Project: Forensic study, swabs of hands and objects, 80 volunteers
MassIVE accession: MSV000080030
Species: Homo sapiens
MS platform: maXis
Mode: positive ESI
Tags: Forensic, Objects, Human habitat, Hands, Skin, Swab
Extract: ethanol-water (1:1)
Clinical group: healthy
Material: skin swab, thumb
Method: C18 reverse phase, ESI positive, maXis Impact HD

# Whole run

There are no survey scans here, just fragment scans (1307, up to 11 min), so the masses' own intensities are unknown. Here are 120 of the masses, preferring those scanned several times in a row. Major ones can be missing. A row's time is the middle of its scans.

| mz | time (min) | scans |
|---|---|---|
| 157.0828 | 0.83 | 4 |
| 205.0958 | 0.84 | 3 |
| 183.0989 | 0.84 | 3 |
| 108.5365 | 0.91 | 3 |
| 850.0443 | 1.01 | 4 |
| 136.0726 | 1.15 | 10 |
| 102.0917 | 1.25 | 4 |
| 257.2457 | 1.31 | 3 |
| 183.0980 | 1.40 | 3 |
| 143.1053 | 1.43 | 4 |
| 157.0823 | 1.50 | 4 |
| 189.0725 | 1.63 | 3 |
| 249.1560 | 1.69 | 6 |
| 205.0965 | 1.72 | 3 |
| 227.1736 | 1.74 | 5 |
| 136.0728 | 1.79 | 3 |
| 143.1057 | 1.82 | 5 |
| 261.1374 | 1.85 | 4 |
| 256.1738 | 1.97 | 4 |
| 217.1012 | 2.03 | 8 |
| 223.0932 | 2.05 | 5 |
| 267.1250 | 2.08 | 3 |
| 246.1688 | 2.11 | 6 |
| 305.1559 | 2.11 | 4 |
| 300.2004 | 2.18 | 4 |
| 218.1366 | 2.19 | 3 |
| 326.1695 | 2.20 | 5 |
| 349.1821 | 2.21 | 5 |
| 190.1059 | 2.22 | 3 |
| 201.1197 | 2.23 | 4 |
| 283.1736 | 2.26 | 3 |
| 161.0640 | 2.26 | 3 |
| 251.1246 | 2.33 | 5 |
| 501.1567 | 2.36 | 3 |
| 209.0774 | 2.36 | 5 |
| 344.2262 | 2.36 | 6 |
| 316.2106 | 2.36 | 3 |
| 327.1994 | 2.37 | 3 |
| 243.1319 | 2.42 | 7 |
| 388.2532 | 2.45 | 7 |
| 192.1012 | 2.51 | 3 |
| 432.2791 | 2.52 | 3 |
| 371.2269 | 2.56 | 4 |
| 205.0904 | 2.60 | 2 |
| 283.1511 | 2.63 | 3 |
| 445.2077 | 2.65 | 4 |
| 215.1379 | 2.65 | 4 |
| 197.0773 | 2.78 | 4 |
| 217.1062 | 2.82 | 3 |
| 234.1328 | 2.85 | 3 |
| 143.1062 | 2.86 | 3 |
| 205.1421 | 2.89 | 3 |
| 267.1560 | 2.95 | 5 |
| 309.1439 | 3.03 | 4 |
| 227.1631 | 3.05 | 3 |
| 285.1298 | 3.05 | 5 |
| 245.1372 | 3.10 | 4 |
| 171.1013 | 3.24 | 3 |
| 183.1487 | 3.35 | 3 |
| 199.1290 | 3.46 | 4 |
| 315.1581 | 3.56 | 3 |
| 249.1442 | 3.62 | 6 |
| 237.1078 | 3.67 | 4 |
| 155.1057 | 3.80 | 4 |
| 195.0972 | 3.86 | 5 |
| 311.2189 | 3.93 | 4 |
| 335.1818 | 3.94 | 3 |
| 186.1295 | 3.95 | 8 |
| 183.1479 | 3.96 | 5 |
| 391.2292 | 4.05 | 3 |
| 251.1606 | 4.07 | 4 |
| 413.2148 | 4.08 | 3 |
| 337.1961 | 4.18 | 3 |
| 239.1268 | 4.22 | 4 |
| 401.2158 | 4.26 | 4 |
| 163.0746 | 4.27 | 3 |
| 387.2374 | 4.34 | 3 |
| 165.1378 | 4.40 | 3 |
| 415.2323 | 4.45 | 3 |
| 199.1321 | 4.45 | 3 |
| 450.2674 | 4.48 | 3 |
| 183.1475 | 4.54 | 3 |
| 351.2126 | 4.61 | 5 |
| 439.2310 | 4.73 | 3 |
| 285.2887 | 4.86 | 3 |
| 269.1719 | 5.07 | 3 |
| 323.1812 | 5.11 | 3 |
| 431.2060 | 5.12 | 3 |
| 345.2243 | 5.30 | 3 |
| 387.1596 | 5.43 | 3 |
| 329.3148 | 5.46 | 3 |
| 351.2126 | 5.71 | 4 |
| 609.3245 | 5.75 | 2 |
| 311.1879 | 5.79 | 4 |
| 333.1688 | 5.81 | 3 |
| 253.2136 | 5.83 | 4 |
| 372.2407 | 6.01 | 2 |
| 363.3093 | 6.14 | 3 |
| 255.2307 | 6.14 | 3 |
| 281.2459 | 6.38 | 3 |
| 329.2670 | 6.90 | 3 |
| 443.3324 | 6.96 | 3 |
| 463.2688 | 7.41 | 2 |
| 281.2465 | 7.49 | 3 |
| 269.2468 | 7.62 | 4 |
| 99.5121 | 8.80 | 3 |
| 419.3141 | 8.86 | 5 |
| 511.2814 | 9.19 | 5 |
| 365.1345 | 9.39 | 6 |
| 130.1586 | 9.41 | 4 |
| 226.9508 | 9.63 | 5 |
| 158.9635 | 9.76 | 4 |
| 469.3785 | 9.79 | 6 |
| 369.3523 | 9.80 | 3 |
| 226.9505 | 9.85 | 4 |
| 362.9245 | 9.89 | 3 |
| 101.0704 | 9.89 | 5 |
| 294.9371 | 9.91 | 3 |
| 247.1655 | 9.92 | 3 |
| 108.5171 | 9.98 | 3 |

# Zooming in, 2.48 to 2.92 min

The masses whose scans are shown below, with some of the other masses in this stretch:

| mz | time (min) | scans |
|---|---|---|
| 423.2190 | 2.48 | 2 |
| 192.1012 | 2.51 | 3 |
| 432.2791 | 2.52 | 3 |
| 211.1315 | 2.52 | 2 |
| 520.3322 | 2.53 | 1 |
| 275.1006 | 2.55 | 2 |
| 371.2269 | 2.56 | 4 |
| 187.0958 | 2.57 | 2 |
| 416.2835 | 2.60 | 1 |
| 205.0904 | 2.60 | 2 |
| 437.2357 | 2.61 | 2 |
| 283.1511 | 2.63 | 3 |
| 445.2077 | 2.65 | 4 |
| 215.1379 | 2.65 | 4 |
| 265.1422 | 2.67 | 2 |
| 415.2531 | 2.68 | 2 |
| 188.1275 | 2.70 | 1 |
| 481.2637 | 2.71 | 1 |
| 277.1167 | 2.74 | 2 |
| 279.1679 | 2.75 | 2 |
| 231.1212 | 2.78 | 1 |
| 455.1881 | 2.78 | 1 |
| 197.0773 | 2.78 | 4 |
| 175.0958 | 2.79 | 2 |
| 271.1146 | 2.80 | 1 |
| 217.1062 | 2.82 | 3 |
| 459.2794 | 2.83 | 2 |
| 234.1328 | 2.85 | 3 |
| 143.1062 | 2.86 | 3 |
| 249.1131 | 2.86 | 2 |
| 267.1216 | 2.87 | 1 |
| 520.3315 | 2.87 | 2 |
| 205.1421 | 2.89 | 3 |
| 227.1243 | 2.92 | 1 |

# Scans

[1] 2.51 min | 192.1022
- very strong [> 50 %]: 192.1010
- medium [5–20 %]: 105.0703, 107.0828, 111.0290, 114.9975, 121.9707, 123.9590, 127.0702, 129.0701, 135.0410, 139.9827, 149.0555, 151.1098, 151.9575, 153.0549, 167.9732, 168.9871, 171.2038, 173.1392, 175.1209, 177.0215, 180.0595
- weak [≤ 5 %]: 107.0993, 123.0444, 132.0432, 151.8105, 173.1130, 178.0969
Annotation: Best ion formula, uncertain: C11H14NO2+. A better scan would help confirm this.

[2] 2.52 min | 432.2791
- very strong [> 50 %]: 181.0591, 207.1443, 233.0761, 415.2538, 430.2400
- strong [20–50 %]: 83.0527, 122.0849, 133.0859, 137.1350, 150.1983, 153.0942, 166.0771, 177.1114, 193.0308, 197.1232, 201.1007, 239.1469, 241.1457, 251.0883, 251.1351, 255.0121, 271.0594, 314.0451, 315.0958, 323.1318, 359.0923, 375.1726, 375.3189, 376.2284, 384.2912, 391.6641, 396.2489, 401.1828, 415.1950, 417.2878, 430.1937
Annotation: Ion formula C18H42NO10+; adduct and structure open. A better scan would help confirm this. Some main peaks are unassigned, so the spectrum may be mixed.

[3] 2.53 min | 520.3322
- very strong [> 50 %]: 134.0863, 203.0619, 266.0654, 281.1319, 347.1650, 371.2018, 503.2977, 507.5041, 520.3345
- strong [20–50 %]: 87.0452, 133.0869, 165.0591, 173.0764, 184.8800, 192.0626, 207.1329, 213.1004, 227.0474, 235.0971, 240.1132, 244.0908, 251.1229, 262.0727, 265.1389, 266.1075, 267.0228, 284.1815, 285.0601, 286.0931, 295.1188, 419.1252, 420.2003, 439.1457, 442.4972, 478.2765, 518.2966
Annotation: Best ion formula, uncertain: C22H50NO12+. A better scan would help confirm this. Some main peaks are unassigned, so the spectrum may be mixed.

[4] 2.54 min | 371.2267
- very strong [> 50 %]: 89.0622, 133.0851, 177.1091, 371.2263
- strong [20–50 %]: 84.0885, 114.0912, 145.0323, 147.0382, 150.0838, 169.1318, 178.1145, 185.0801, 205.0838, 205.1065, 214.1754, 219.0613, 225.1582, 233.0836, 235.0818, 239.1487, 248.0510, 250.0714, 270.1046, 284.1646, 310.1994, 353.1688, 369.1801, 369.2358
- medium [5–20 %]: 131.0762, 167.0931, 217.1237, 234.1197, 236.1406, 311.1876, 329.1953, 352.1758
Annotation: Ion formula C16H35O9+; adduct and structure open. A better scan would help confirm this. Some main peaks are unassigned, so the spectrum may be mixed.

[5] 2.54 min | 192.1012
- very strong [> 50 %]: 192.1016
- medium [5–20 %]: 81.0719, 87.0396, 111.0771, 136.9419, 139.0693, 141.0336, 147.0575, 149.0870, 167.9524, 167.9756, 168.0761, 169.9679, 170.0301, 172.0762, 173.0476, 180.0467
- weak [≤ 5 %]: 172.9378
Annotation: Best ion formula, uncertain: C11H14NO2+. A better scan would help confirm this.

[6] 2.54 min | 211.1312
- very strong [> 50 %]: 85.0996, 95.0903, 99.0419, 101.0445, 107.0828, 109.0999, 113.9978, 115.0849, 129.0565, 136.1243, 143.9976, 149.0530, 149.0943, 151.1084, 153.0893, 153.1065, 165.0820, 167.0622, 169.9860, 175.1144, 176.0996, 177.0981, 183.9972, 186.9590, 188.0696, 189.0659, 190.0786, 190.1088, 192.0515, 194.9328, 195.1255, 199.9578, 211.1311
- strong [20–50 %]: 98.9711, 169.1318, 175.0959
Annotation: Best ion formula, uncertain: C12H19O3+. A better scan would help confirm this. Some main peaks are unassigned, so the spectrum may be mixed.

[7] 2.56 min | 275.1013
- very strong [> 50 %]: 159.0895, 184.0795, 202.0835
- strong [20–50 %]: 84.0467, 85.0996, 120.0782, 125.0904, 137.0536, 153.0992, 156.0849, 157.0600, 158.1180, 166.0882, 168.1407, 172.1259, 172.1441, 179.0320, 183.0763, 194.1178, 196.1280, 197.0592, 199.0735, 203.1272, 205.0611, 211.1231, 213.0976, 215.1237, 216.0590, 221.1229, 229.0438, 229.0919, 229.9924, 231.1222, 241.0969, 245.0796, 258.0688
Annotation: Best ion formula, uncertain: C14H15N2O4+. A better scan would help confirm this. Some main peaks are unassigned, so the spectrum may be mixed.

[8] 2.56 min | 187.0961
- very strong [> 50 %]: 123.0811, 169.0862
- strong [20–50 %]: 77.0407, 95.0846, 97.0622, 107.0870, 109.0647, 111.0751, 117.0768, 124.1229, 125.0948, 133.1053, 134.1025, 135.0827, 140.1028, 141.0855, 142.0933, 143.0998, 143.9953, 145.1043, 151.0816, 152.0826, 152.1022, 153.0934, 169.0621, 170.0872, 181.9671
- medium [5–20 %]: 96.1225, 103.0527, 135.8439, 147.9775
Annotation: Mass differences fit H2O to 169.0862, CH2O2 + H2O to 123.0811. Low-mass fragments fit 123.0811 C8H11O+. Formula: undetermined. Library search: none.

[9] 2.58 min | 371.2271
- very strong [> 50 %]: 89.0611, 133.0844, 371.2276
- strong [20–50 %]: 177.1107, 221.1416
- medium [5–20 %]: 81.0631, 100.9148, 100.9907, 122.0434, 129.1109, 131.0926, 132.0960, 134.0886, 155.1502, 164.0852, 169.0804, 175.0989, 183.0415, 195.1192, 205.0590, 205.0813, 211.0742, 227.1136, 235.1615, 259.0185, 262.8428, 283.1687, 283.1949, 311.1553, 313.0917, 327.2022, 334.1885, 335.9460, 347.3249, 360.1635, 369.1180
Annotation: Ion formula C16H35O9+; adduct and structure open.

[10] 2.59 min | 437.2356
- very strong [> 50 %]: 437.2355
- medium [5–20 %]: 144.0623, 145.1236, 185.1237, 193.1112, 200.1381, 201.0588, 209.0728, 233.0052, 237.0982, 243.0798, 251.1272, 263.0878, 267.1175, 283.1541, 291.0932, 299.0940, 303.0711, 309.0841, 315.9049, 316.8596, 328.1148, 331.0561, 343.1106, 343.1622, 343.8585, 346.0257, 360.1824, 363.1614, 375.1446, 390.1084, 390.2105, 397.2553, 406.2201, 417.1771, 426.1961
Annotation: Best ion formula, uncertain: C18H38NaO10+. Another ion of the same compound would help confirm this.

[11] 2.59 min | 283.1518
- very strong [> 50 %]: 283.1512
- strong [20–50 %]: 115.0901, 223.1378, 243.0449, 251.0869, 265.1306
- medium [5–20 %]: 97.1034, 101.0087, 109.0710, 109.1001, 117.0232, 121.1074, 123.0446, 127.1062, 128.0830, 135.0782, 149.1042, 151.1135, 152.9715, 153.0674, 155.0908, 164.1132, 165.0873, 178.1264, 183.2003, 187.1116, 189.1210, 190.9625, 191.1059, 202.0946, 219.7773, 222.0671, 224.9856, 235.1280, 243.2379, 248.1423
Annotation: Best ion formula, uncertain: C15H23O5+. A better scan would help confirm this. Some main peaks are unassigned, so the spectrum may be mixed.

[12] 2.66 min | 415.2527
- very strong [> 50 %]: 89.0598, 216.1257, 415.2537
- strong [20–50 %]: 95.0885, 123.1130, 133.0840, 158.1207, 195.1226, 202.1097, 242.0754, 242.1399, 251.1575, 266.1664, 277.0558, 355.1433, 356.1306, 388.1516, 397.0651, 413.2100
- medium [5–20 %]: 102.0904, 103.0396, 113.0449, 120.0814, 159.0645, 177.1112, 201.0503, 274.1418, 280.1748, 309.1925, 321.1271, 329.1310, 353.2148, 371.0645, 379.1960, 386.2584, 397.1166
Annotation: Low-mass fragments fit 120.0814 C8H10N+, 89.0598 C4H9O2+. Commonly read as 120.0814 (phenylalanine immonium), 89.0598 (polyethylene glycol unit), though other structures fit. Formula: undetermined. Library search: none.

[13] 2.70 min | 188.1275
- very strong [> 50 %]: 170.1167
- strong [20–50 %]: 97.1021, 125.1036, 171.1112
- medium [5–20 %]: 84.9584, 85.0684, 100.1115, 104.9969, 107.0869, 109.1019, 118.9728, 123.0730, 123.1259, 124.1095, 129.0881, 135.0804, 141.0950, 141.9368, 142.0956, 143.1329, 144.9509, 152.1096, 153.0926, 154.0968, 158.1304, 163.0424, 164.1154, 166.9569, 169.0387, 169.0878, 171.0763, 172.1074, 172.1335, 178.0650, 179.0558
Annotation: Ion C9H18NO3+, likely [M+H]+ of C9H17NO3; structure open.

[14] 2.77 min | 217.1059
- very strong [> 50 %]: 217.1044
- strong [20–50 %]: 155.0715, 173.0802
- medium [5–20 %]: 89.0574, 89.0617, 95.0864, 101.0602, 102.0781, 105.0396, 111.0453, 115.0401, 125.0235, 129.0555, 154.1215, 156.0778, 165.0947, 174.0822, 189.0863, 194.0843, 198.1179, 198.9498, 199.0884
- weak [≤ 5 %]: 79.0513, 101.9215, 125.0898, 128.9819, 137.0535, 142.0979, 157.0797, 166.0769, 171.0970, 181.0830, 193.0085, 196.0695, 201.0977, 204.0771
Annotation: Low-mass fragments fit 101.0602 C5H9O2+, 95.0864 C7H11+. Formula: undetermined. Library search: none.

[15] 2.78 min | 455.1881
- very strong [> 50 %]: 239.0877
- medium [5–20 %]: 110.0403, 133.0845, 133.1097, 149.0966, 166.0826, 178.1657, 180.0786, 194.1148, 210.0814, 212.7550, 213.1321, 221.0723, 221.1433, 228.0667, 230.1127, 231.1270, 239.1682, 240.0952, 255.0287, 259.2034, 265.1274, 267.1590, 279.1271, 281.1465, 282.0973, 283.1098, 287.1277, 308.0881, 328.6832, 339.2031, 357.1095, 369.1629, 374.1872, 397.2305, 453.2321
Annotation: Best ion formula, uncertain: C20H32NaO10+. Another ion of the same compound would help confirm this.
Annotated peaks: 133.0845 C6H13O3+ | 149.0966 C10H13O+ | 239.0877 C10H16NaO5+ | 265.1274 C11H21O7+ | 267.1590 C15H23O4+ | 287.1277 C17H19O4+

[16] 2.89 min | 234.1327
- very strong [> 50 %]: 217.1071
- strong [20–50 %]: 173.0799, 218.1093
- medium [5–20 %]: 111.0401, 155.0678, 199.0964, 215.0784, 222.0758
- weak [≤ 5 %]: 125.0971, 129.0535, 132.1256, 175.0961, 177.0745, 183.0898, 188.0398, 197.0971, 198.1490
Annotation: Ion formula C10H20NO5+; adduct and structure open.
Annotated peaks: 129.0535 C6H9O3+ | 173.0799 C8H13O4+ loss of C2H7NO | 175.0961 C8H15O4+ loss of C2H5NO | 177.0745 C7H13O5+ loss of C3H7N | 199.0964 C10H15O4+ loss of H2O + NH3 | 217.1071 C10H17O5+ loss of NH3

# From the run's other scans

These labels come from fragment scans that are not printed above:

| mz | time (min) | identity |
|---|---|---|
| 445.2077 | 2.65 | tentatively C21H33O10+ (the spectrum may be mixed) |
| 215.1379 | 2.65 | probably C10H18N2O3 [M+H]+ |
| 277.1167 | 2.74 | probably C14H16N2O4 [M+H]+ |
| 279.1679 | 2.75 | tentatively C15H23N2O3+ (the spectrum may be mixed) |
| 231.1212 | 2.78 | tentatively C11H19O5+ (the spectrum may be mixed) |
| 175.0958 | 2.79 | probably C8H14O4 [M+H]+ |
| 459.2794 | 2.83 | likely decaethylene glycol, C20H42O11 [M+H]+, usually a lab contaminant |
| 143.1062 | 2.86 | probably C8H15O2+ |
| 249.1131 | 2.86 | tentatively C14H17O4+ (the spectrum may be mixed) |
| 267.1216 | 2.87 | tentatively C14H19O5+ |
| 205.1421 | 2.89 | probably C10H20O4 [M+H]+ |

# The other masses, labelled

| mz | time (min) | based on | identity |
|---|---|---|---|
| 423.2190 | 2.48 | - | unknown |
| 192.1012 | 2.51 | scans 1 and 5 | tentatively C11H14NO2+ |
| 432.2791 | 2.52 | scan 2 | probably C18H42NO10+ (the spectrum may be mixed), in a PEG-type series, so probably a contaminant |
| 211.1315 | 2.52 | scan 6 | tentatively C12H19O3+ (the spectrum may be mixed) |
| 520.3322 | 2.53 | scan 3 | tentatively C22H50NO12+ (the spectrum may be mixed) |
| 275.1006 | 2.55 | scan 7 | tentatively C14H15N2O4+ (the spectrum may be mixed) |
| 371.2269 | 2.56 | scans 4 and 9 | probably C16H35O9+ (the spectrum may be mixed), in a PEG-type series, so probably a contaminant |
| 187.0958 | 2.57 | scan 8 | unknown |
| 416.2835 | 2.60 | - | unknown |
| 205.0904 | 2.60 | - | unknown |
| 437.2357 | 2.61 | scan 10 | tentatively C18H38NaO10+, in a PEG-type series, so probably a contaminant |
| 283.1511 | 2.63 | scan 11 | tentatively C15H23O5+ (the spectrum may be mixed) |
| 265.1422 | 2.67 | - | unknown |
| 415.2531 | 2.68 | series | likely an ethoxylated polymer, in a series with steps of C2H4O |
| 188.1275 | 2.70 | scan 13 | probably C9H17NO3 [M+H]+ |
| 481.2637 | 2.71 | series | likely an ethoxylated polymer, in a series with steps of C2H4O |
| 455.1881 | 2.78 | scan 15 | tentatively C20H32NaO10+ |
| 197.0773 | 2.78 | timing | probably [M+Na]+ of the molecule that gives 175.0958 (C8H14O4) |
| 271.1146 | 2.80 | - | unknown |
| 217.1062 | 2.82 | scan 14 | unknown |
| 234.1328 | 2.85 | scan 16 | C10H20NO5+ |
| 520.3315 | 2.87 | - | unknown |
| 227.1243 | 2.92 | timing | probably [M+Na]+ of the molecule that gives 205.1421 (C10H20O4) |

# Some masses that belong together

- At 2.79 min, 2 masses probably come from one molecule, C8H14O4: 175.0958 [M+H]+ and 197.0773 [M+Na]+.
- At 2.89 min, 2 masses probably come from one molecule, C10H20O4: 205.1421 [M+H]+ and 227.1243 [M+Na]+.